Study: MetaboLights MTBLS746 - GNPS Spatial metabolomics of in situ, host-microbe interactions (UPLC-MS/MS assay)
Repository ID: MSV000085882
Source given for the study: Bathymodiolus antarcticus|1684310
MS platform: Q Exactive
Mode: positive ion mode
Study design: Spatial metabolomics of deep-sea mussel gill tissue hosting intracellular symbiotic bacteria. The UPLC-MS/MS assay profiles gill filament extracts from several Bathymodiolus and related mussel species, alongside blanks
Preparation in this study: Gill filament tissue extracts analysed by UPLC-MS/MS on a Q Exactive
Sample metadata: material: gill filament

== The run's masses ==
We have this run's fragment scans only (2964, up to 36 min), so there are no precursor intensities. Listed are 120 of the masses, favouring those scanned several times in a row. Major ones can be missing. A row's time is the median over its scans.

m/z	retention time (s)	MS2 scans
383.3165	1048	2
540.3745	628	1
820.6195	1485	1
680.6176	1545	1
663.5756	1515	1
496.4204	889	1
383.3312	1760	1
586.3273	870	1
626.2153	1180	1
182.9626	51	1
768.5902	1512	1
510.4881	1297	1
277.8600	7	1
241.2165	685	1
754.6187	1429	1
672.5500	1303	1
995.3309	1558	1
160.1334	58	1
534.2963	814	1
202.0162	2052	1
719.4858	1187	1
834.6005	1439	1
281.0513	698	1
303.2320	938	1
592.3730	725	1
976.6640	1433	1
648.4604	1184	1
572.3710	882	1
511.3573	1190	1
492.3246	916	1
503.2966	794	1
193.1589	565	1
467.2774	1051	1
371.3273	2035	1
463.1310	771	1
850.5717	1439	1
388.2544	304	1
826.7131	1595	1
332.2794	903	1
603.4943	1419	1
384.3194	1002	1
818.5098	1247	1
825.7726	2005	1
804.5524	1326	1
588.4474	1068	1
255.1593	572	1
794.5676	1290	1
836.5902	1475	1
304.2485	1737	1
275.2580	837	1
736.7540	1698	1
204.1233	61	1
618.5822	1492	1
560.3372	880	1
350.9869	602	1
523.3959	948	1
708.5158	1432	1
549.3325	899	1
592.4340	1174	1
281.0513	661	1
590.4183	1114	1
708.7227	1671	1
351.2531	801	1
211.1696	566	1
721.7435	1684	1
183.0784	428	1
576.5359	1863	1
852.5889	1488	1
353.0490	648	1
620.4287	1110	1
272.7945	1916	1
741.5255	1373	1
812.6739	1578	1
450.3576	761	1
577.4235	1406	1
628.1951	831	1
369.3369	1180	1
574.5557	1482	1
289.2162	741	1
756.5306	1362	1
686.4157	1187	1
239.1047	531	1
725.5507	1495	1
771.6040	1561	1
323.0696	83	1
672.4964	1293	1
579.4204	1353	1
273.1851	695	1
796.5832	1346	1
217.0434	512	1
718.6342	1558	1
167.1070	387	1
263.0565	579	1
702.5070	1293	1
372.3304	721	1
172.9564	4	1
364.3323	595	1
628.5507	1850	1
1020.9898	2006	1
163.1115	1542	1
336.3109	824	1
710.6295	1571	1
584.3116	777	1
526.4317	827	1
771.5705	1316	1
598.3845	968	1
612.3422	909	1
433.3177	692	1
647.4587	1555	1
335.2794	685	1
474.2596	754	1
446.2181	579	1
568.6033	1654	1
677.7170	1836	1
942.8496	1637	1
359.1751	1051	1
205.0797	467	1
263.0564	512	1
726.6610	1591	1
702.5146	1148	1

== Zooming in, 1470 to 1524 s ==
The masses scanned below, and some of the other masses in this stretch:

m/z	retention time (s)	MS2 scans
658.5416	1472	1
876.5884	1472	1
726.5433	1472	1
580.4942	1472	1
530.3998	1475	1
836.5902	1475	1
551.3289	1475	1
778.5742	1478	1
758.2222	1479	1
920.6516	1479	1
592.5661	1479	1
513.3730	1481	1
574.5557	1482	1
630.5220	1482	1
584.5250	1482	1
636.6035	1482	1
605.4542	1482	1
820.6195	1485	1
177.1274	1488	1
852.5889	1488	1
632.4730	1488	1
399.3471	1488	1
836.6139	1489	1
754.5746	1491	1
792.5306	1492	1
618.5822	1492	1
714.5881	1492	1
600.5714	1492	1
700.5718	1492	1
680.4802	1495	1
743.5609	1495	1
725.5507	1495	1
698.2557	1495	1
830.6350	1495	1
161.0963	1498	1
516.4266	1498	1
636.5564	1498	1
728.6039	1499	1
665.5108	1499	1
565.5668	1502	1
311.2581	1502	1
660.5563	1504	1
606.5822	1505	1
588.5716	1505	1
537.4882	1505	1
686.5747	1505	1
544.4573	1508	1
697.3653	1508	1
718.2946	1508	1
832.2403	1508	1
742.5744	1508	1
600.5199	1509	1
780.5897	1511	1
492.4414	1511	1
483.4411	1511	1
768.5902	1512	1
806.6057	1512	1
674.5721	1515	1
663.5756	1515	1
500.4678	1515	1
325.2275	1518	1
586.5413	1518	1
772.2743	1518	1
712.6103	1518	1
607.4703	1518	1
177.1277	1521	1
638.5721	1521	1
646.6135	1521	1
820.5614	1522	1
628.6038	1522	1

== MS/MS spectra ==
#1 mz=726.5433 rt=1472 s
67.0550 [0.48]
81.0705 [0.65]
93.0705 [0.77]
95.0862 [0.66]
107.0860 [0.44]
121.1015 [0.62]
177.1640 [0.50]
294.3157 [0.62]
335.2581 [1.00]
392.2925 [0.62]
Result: C41H77NO7P+; most likely C41H76NO7P as [M+H]+. No structure assigned. (p = 1.00). Likely class: Glycerophospholipids.
Assigned peaks: 67.0550: C5H7+; 81.0705: C6H9+; 93.0705: C7H9+; 95.0862: C7H11+; 107.0860: C8H11+; 121.1015: C9H13+; 177.1640: C13H21+; 294.3157: C20H40N+; 335.2581: C21H35O3+; 392.2925: C20H43NO4P+

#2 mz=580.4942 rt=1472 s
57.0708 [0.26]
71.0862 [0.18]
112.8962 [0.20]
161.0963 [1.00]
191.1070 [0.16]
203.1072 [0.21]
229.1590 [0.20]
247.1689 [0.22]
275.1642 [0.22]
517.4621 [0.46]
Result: Ion formula probably C35H66NO5+. (p = 0.78).
Assigned peaks: 57.0708: C4H9+; 71.0862: C5H11+; 161.0963: C11H13O+; 191.1070: C12H15O2+; 203.1072: C13H15O2+; 229.1590: C16H21O+; 517.4621: C34H61O3+ (loss of CH5NO2)

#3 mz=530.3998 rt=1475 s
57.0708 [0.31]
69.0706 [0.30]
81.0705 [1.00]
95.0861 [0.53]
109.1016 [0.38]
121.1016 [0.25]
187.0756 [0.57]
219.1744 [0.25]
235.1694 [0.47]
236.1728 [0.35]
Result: [M+NH4]+ of C36H48O2; best candidate, uncertain: CC(C)=CCCC(C)=CCCC(C)=CCCC(C)=CCCC(C)=CCC1=C(C)C(=O)c2ccccc2C1=O. (p = 0.58).
Assigned peaks: 57.0708: C4H9+; 69.0706: C5H9+; 81.0705: C6H9+; 95.0861: C7H11+; 109.1016: C8H13+; 121.1016: C9H13+; 187.0756: C12H11O2+; 219.1744: C15H23O+; 235.1694: C15H23O2+
Ranked candidates for C36H48O2 [M+NH4]+: CC(C)=CCCC(C)=CCCC(C)=CCCC(C)=CCCC(C)=CCC1=C(C)C(=O)c2ccccc2C1=O, p=0.58; something else, p=0.42

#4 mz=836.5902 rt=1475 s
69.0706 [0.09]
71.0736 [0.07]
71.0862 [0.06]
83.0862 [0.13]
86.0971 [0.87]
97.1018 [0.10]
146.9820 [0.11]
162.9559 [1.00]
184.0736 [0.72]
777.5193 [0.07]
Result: By mass alone: 97.1018 C7H13+, 86.0971 C5H12N+, 83.0862 C6H11+, 71.0862 C5H11+, 69.0706 C5H9+. No confident formula. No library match.

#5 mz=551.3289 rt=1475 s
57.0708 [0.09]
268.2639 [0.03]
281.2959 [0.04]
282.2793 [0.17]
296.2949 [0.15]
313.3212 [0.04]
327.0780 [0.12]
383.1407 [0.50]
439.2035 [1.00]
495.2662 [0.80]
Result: Comes out with scan 3, and together they fit one molecule, C36H48O2, as [M+NH4]+ there and [M+K]+ here. Without that clue: [M+H]+ of C34H47O4P; best candidate, uncertain: bis(2,4-ditert-butylphenyl) phenyl phosphate, CC(C)(C)c1ccc(OP(=O)(Oc2ccccc2)Oc2ccc(C(C)(C)C)cc2C(C)(C)C)c(C(C)(C)C)c1. (p = 0.53). Likely class: Organic phosphoric acids and derivatives.
Assigned peaks: 57.0708: C4H9+; 439.2035: C26H32O4P+; 495.2662: C30H40O4P+ (loss of C4H8)
Ranked candidates for C34H47O4P [M+H]+: bis(2,4-ditert-butylphenyl) phenyl phosphate, CC(C)(C)c1ccc(OP(=O)(Oc2ccccc2)Oc2ccc(C(C)(C)C)cc2C(C)(C)C)c(C(C)(C)C)c1, p=0.53; something else, p=0.47

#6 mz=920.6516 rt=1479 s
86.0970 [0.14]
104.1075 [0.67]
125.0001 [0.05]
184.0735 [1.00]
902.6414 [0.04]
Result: By mass alone: 104.1075 C5H14NO+, 86.0970 C5H12N+. Commonly read as 104.1075 (choline), though other structures fit. No confident formula. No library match.

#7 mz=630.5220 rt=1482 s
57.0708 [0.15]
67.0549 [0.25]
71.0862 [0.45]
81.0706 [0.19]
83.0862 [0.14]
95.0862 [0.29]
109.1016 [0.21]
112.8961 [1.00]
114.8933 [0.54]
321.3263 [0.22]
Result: Ion formula probably C38H73KNO3+. This ion alone may not settle the call.

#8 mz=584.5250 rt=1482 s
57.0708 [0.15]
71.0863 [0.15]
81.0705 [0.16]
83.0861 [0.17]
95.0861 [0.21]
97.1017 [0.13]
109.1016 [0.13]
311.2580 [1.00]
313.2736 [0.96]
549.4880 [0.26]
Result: DG 16:0_16:1, C35H66O5, [M+NH4]+; diacylglycerol by its class-specific fragments.
Assigned peaks: 57.0708: C4H9+; 71.0863: C5H11+; 81.0705: C6H9+; 83.0861: C6H11+; 95.0861: C7H11+; 97.1017: C7H13+; 109.1016: C8H13+; 549.4880: C35H65O4+ (loss of H2O + NH3)

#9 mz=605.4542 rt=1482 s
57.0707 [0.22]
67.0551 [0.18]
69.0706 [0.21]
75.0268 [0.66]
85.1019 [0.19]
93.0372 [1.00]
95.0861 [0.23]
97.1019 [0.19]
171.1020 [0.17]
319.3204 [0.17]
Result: Elutes with scan 8, and together they fit one molecule, C35H66O5, as [M+NH4]+ there and [M+K]+ here. The ion is then C35H66KO5+.

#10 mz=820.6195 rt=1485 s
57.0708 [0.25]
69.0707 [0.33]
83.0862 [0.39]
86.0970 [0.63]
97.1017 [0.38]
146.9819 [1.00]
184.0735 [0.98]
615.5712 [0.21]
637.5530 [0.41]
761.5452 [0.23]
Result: Ion formula probably C48H87NO7P+. This scan alone may not settle the call. (p = 0.65).
Assigned peaks: 57.0708: C4H9+; 69.0707: C5H9+; 83.0862: C6H11+; 86.0970: C5H12N+; 97.1017: C7H13+; 184.0735: C5H15NO4P+

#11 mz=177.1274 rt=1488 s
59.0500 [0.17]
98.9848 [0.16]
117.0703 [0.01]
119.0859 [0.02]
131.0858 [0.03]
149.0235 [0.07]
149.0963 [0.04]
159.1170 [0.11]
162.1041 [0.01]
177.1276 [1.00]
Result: Ion formula C12H17O+; adduct and structure open. (p = 0.98).
Assigned peaks: 59.0500: C3H7O+; 117.0703: C9H9+ (loss of C3H8O); 119.0859: C9H11+ (loss of C3H6O); 131.0858: C10H11+ (loss of C2H6O); 149.0963: C10H13O+ (loss of C2H4); 159.1170: C12H15+ (loss of H2O); 177.1276: C12H17O+ (precursor)

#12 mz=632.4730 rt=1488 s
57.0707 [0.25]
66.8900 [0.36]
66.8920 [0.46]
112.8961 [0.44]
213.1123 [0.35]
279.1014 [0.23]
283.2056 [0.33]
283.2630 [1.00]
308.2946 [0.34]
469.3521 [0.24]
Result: Ion formula probably C34H66NO9+. The call may need more than this one scan.

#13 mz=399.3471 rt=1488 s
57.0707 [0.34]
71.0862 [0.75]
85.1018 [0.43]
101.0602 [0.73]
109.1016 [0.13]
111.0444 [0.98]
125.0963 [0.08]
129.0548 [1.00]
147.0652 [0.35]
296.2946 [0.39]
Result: C24H47O4+; most likely C24H46O4 as [M+H]+. No structure assigned. (p = 0.98). Likely class: Fatty Acyls.
Assigned peaks: 57.0707: C4H9+; 71.0862: C5H11+; 85.1018: C6H13+; 101.0602: C5H9O2+; 109.1016: C8H13+; 111.0444: C6H7O2+; 125.0963: C8H13O+; 129.0548: C6H9O3+; 147.0652: C6H11O4+
Ranked candidates for C24H46O4 [M+H]+: bis(7-methyloctyl) hexanedioate, CC(C)CCCCCCOC(=O)CCCCC(=O)OCCCCCCC(C)C, p=0.16; dinonyl hexanedioate, CCCCCCCCCOC(=O)CCCCC(=O)OCCCCCCCCC, p=0.03; something else, p=0.81

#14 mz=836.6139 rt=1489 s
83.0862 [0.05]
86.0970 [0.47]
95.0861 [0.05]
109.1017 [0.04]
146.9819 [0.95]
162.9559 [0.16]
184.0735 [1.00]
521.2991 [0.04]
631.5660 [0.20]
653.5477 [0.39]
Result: Ion formula probably C46H88NNaO8P+. (p = 0.88). Likely class: Glycerophospholipids.
Assigned peaks: 83.0862: C6H11+; 86.0970: C5H12N+; 95.0861: C7H11+; 109.1017: C8H13+; 146.9819: C2H5NaO4P+; 631.5660: C39H76NaO4+

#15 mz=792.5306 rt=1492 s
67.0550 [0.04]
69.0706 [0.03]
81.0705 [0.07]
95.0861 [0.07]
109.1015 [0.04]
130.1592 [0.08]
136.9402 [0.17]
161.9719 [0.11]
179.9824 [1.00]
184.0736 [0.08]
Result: Likely the lipid PE O-38:4 (C43H80NO7P, [M+K]+). This ion alone may not settle the call. (p = 0.73).
Assigned peaks: 81.0705: C6H9+; 95.0861: C7H11+; 130.1592: C8H20N+; 161.9719: C2H6KNO3P+; 179.9824: C2H8KNO4P+

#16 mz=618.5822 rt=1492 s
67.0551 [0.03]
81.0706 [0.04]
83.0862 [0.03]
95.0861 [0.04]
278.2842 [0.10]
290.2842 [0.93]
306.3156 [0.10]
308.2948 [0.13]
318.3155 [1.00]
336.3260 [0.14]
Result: Ion formula C40H76NO3+; adduct and structure open.

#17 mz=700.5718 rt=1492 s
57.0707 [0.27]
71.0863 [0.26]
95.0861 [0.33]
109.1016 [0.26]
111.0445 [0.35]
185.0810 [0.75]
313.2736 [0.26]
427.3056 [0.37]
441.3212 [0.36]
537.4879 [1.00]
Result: Ion formula probably C40H78NO8+.
Assigned peaks: 57.0707: C4H9+; 71.0863: C5H11+; 95.0861: C7H11+; 109.1016: C8H13+; 111.0445: C6H7O2+; 185.0810: C9H13O4+; 427.3056: C24H43O6+; 441.3212: C25H45O6+; 537.4879: C34H65O4+

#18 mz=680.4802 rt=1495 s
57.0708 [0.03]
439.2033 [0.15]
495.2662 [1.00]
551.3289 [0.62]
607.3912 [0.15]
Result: Ion formula C42H67NO4P+; adduct and structure open. This ion alone may not settle the call. (p = 0.92).
Assigned peaks: 495.2662: C30H40O4P+; 551.3289: C34H48O4P+

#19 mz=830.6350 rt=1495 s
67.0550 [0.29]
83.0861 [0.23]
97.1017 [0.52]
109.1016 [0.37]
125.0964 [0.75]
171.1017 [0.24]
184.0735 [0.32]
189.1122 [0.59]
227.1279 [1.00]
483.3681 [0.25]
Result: By mass alone: 125.0964 C8H13O+, 109.1016 C8H13+, 97.1017 C7H13+, 83.0861 C6H11+, 67.0550 C5H7+. No confident formula. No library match.

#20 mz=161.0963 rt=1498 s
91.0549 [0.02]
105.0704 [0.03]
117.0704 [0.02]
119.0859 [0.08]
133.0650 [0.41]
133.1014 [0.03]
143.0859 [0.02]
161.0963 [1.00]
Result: Ion formula C11H13O+; adduct and structure open. (p = 1.00).
Assigned peaks: 91.0549: C7H7+ (loss of C4H6O); 105.0704: C8H9+ (loss of C3H4O); 117.0704: C9H9+ (loss of C2H4O); 119.0859: C9H11+ (loss of C2H2O); 133.0650: C9H9O+ (loss of C2H4); 133.1014: C10H13+ (loss of CO); 143.0859: C11H11+ (loss of H2O); 161.0963: C11H13O+ (precursor)

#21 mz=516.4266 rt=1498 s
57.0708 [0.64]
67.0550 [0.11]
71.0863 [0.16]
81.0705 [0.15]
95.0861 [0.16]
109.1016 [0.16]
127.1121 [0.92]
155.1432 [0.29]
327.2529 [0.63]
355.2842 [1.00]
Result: Ion formula C29H58NO6+; adduct and structure open. (p = 1.00). Likely class: Glycerolipids.
Assigned peaks: 57.0708: C4H9+; 67.0550: C5H7+; 71.0863: C5H11+; 81.0705: C6H9+; 95.0861: C7H11+; 109.1016: C8H13+; 127.1121: C8H15O+; 155.1432: C10H19O+

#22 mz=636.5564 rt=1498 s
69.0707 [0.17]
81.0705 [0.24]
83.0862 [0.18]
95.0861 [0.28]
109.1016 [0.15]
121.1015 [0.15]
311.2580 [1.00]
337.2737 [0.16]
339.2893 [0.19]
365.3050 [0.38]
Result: Level 3: DG 36:3 | C39H70O5 | [M+NH4]+.
Assigned peaks: 69.0707: C5H9+; 81.0705: C6H9+; 83.0862: C6H11+; 95.0861: C7H11+; 109.1016: C8H13+; 121.1015: C9H13+

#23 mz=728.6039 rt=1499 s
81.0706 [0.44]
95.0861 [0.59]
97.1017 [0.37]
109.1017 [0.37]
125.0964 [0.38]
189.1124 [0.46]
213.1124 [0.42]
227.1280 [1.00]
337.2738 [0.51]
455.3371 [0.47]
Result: C42H82NO8+; most likely C42H78O8 as [M+NH4]+. No structure assigned. (p = 0.93). Likely class: Glycerolipids.
Assigned peaks: 81.0706: C6H9+; 95.0861: C7H11+; 97.1017: C7H13+; 109.1017: C8H13+; 125.0964: C8H13O+; 189.1124: C9H17O4+; 213.1124: C11H17O4+; 227.1280: C12H19O4+; 337.2738: C21H37O3+; 455.3371: C26H47O6+

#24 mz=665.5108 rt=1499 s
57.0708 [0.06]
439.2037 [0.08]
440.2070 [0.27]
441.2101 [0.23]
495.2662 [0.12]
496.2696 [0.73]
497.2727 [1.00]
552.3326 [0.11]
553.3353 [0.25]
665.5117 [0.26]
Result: Ion formula probably C41H70NaO5+. This ion alone may not settle the call. Much of the strong signal is not assigned to this ion.

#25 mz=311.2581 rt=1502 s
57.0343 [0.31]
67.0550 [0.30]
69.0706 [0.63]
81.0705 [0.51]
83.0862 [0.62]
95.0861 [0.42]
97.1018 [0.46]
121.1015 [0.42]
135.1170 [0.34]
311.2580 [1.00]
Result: Ion formula C19H35O3+; adduct and structure open. (p = 1.00). Likely class: Glycerolipids. Possibly formed in the source.
Assigned peaks: 57.0343: C3H5O+; 67.0550: C5H7+; 69.0706: C5H9+; 81.0705: C6H9+; 83.0862: C6H11+; 95.0861: C7H11+; 97.1018: C7H13+; 121.1015: C9H13+; 135.1170: C10H15+; 311.2580: C19H35O3+ (precursor)

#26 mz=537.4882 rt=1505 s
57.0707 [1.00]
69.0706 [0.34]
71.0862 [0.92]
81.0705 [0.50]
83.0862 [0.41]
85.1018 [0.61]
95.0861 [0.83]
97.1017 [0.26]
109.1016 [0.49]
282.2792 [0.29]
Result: Ion formula probably C34H65O4+.
Assigned peaks: 57.0707: C4H9+; 69.0706: C5H9+; 71.0862: C5H11+; 81.0705: C6H9+; 83.0862: C6H11+; 85.1018: C6H13+; 95.0861: C7H11+; 97.1017: C7H13+; 109.1016: C8H13+

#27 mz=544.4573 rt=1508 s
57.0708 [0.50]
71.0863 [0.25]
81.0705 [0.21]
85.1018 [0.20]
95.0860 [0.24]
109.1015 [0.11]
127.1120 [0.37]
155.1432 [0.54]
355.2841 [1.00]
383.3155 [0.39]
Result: Ion formula C31H62NO6+; adduct and structure open. (p = 1.00). Likely class: Glycerolipids.
Assigned peaks: 57.0708: C4H9+; 71.0863: C5H11+; 81.0705: C6H9+; 85.1018: C6H13+; 95.0860: C7H11+; 109.1015: C8H13+; 127.1120: C8H15O+; 155.1432: C10H19O+

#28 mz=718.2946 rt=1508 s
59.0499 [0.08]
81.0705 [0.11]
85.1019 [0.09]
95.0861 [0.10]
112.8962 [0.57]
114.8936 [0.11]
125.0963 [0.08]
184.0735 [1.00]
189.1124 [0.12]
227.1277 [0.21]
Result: By mass alone: 125.0963 C8H13O+, 95.0861 C7H11+, 85.1019 C6H13+, 81.0705 C6H9+. No confident formula. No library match.

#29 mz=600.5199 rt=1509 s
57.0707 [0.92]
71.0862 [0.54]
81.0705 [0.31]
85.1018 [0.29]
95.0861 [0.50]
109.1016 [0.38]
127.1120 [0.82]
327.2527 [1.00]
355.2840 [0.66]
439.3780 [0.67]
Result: Level 3: TG 32:0 | C35H66O6 | [M+NH4]+.
Assigned peaks: 57.0707: C4H9+; 71.0862: C5H11+; 81.0705: C6H9+; 85.1018: C6H13+; 95.0861: C7H11+; 109.1016: C8H13+; 127.1120: C8H15O+

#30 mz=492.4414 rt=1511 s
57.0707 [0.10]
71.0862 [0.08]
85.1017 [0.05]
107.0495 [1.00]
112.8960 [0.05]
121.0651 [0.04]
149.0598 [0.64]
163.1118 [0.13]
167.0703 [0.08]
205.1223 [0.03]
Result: Tentatively octadecyl 3-(3-tert-butyl-4-hydroxyphenyl)propanoate, CCCCCCCCCCCCCCCCCCOC(=O)CCc1ccc(O)c(C(C)(C)C)c1 or a related isomer (C31H54O3, [M+NH4]+). (p = 0.69). Likely class: Fatty Acyls.
Assigned peaks: 57.0707: C4H9+; 71.0862: C5H11+; 85.1017: C6H13+; 107.0495: C7H7O+; 149.0598: C9H9O2+; 163.1118: C11H15O+; 167.0703: C9H11O3+

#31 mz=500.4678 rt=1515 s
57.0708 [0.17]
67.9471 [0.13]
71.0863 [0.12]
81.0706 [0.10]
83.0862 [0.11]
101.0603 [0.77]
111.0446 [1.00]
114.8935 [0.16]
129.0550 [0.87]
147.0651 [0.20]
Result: C30H62NO4+; most likely C30H58O4 as [M+NH4]+. No structure assigned. (p = 0.78). Likely class: Fatty Acyls.
Assigned peaks: 57.0708: C4H9+; 71.0863: C5H11+; 81.0706: C6H9+; 83.0862: C6H11+; 101.0603: C5H9O2+; 111.0446: C6H7O2+; 129.0550: C6H9O3+; 147.0651: C6H11O4+
Ranked candidates for C30H58O4 [M+NH4]+: 6-oxo-6-tetracosoxyhexanoic acid, CCCCCCCCCCCCCCCCCCCCCCCCOC(=O)CCCCC(=O)O, p=0.22; didodecyl hexanedioate, CCCCCCCCCCCCOC(=O)CCCCC(=O)OCCCCCCCCCCCC, p=0.06; 6-O-hexadecyl 1-O-octyl hexanedioate, CCCCCCCCCCCCCCCCOC(=O)CCCCC(=O)OCCCCCCCC, p=0.06; 6-O-tridecyl 1-O-undecyl hexanedioate, CCCCCCCCCCCCCOC(=O)CCCCC(=O)OCCCCCCCCCCC, p=0.05; 6-O-(8-methylnonyl) 1-O-tetradecyl hexanedioate, CCCCCCCCCCCCCCOC(=O)CCCCC(=O)OCCCCCCCC(C)C, p=0.05; something else, p=0.56

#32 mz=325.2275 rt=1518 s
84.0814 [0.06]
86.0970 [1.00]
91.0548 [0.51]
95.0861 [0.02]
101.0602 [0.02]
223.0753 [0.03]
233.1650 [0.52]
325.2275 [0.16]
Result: [M]+, C21H29N2O, CC[N+](CC)(CC(=O)Nc1c(C)cccc1C)Cc1ccccc1, Denatonium [level 2]. Class: Organic acids and derivatives / Carboxylic acids and derivatives.
Assigned peaks: 84.0814: C5H10N+; 86.0970: C5H12N+; 91.0548: C7H7+ benzyl/tropylium; 233.1650: C14H21N2O+ (loss of C7H8); 325.2275: C21H29N2O+ (precursor)

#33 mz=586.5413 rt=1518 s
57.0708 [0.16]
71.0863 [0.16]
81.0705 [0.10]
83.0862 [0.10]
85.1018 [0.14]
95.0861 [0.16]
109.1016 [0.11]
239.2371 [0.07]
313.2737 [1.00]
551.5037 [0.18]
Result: Lipid: DG 16:0_16:0 (C35H68O5, [M+NH4]+). The spectrum gives chain length, not branching or attachment site.
Assigned peaks: 57.0708: C4H9+; 71.0863: C5H11+; 81.0705: C6H9+; 83.0862: C6H11+; 85.1018: C6H13+; 95.0861: C7H11+; 109.1016: C8H13+; 239.2371: C16H31O+; 551.5037: C35H67O4+ (loss of H2O + NH3)

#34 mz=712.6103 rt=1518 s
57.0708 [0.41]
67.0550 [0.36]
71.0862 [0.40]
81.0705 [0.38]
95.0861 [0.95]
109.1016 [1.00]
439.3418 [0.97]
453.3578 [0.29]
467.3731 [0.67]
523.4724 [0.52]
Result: Ion formula probably C42H82NO7+.
Assigned peaks: 57.0708: C4H9+; 67.0550: C5H7+; 71.0862: C5H11+; 81.0705: C6H9+; 95.0861: C7H11+; 109.1016: C8H13+; 453.3578: C27H49O5+; 523.4724: C33H63O4+

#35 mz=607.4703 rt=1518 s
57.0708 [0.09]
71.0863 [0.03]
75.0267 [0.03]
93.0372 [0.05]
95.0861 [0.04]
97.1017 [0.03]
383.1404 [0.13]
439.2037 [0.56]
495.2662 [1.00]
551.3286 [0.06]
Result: Elutes with scan 33, and the two masses fit one molecule, C35H68O5, as [M+NH4]+ there and [M+K]+ here. So this ion is probably C35H68KO5+.

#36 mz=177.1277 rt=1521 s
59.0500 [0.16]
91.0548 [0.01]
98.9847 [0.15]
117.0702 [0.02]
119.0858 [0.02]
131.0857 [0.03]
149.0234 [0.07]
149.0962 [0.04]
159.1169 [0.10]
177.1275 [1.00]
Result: Ion formula C12H17O+; adduct and structure open. (p = 0.98).
Assigned peaks: 59.0500: C3H7O+; 91.0548: C7H7+ (loss of C5H10O); 117.0702: C9H9+ (loss of C3H8O); 119.0858: C9H11+ (loss of C3H6O); 131.0857: C10H11+ (loss of C2H6O); 149.0962: C10H13O+ (loss of C2H4); 159.1169: C12H15+ (loss of H2O); 177.1275: C12H17O+ (precursor)

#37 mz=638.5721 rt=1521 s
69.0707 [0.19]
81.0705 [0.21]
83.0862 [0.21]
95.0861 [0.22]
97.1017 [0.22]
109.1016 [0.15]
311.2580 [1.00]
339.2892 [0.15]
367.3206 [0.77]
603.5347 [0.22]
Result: DG 16:1_20:1, C39H72O5, [M+NH4]+; diacylglycerol by its class-specific fragments.
Assigned peaks: 69.0707: C5H9+; 81.0705: C6H9+; 83.0862: C6H11+; 95.0861: C7H11+; 97.1017: C7H13+; 109.1016: C8H13+

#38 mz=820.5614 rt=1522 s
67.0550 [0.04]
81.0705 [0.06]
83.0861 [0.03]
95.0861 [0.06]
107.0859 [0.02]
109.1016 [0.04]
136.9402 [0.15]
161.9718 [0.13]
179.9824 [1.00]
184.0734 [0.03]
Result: By mass alone: 95.0861 C7H11+, 81.0705 C6H9+. No confident formula. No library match.

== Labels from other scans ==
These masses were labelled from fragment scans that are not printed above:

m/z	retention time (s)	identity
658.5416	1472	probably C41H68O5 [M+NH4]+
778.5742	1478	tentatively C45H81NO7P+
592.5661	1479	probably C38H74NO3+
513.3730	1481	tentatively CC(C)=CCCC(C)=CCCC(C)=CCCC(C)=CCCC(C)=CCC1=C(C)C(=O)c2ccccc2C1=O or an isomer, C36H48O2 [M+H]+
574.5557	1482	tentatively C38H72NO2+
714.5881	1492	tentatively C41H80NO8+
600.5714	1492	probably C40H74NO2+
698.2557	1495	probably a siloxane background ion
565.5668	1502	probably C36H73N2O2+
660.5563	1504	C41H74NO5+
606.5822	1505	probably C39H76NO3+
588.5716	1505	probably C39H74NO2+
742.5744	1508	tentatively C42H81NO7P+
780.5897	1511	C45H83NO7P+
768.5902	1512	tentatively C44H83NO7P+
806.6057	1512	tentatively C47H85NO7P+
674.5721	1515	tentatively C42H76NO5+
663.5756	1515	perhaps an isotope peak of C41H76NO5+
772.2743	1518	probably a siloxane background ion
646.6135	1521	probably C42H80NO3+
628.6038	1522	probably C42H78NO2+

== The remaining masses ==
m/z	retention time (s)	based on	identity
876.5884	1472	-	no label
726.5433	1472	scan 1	probably C41H76NO7P [M+H]+
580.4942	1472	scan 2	tentatively C35H66NO5+
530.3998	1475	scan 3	tentatively CC(C)=CCCC(C)=CCCC(C)=CCCC(C)=CCCC(C)=CCC1=C(C)C(=O)c2ccccc2C1=O, C36H48O2 [M+NH4]+
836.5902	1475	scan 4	no label
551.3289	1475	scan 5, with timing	tentatively bis(2,4-ditert-butylphenyl) phenyl phosphate, C34H47O4P [M+H]+, usually a lab contaminant, though it may just be [M+K]+ of the molecule that gives 530.3998 (C36H48O2)
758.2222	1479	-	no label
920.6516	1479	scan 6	no label
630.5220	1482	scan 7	tentatively C38H73KNO3+
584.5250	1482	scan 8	DG 16:0_16:1, C35H66O5 [M+NH4]+
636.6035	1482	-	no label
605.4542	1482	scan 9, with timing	probably [M+K]+ of the molecule that gives 584.5250 (DG 16:0_16:1)
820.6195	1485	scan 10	tentatively C48H87NO7P+
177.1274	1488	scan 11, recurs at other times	C12H17O+ (perhaps background, or a peak's tail)
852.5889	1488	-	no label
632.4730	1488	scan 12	tentatively C34H66NO9+
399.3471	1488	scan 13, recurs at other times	probably C24H46O4 [M+H]+ (perhaps background, or a peak's tail)
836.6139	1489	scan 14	tentatively C46H88NNaO8P+
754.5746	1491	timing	probably [M+H]+ of the molecule that gives 792.5306 (likely PE O-38:4)
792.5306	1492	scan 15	likely PE O-38:4, C43H80NO7P [M+K]+
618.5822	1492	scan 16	probably C40H76NO3+
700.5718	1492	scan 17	tentatively C40H78NO8+
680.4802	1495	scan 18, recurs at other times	probably C42H67NO4P+ (perhaps background, or a peak's tail)
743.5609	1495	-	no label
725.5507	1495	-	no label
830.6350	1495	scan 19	no label
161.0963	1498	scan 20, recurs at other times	C11H13O+ (perhaps background, or a peak's tail)
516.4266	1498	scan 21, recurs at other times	C29H58NO6+ (perhaps background, or a peak's tail)
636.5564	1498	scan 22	DG 36:3, C39H70O5 [M+NH4]+
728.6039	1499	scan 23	probably C42H78O8 [M+NH4]+
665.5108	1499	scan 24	tentatively C41H70NaO5+ (the spectrum may be mixed)
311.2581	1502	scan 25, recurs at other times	C19H35O3+ (perhaps background, or a peak's tail)
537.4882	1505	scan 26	tentatively C34H65O4+
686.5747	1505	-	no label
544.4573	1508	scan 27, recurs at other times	C31H62NO6+ (perhaps background, or a peak's tail)
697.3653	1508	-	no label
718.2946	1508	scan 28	no label
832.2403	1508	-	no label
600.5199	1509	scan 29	TG 32:0, C35H66O6 [M+NH4]+
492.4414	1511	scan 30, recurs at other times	tentatively octadecyl 3-(3-tert-butyl-4-hydroxyphenyl)propanoate or an isomer, C31H54O3 [M+NH4]+, usually a lab contaminant (perhaps background, or a peak's tail)
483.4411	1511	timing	probably [M+H]+ of the molecule that gives 500.4678 (C30H58O4)
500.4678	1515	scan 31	probably C30H58O4 [M+NH4]+
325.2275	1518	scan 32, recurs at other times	putatively Denatonium, C21H29N2O [M]+, usually a lab contaminant (perhaps background, or a peak's tail)
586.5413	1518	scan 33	DG 16:0_16:0, C35H68O5 [M+NH4]+
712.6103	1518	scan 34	tentatively C42H82NO7+
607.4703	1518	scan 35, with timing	probably [M+K]+ of the molecule that gives 586.5413 (DG 16:0_16:0)
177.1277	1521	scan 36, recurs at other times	C12H17O+ (perhaps background, or a peak's tail)
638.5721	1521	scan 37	DG 16:1_20:1, C39H72O5 [M+NH4]+
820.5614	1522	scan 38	no label

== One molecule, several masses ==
- At 1482 s, 2 masses probably come from one molecule, DG 16:0_16:1 (C35H66O5): 584.5250 [M+NH4]+ and 605.4542 [M+K]+.
- At 1492 s, 2 masses probably come from one molecule, likely PE O-38:4 (C43H80NO7P): 792.5306 [M+K]+ and 754.5746 [M+H]+.
- At 1515 s, 2 masses probably come from one molecule, C30H58O4: 500.4678 [M+NH4]+ and 483.4411 [M+H]+.
- At 1518 s, 2 masses probably come from one molecule, DG 16:0_16:0 (C35H68O5): 586.5413 [M+NH4]+ and 607.4703 [M+K]+.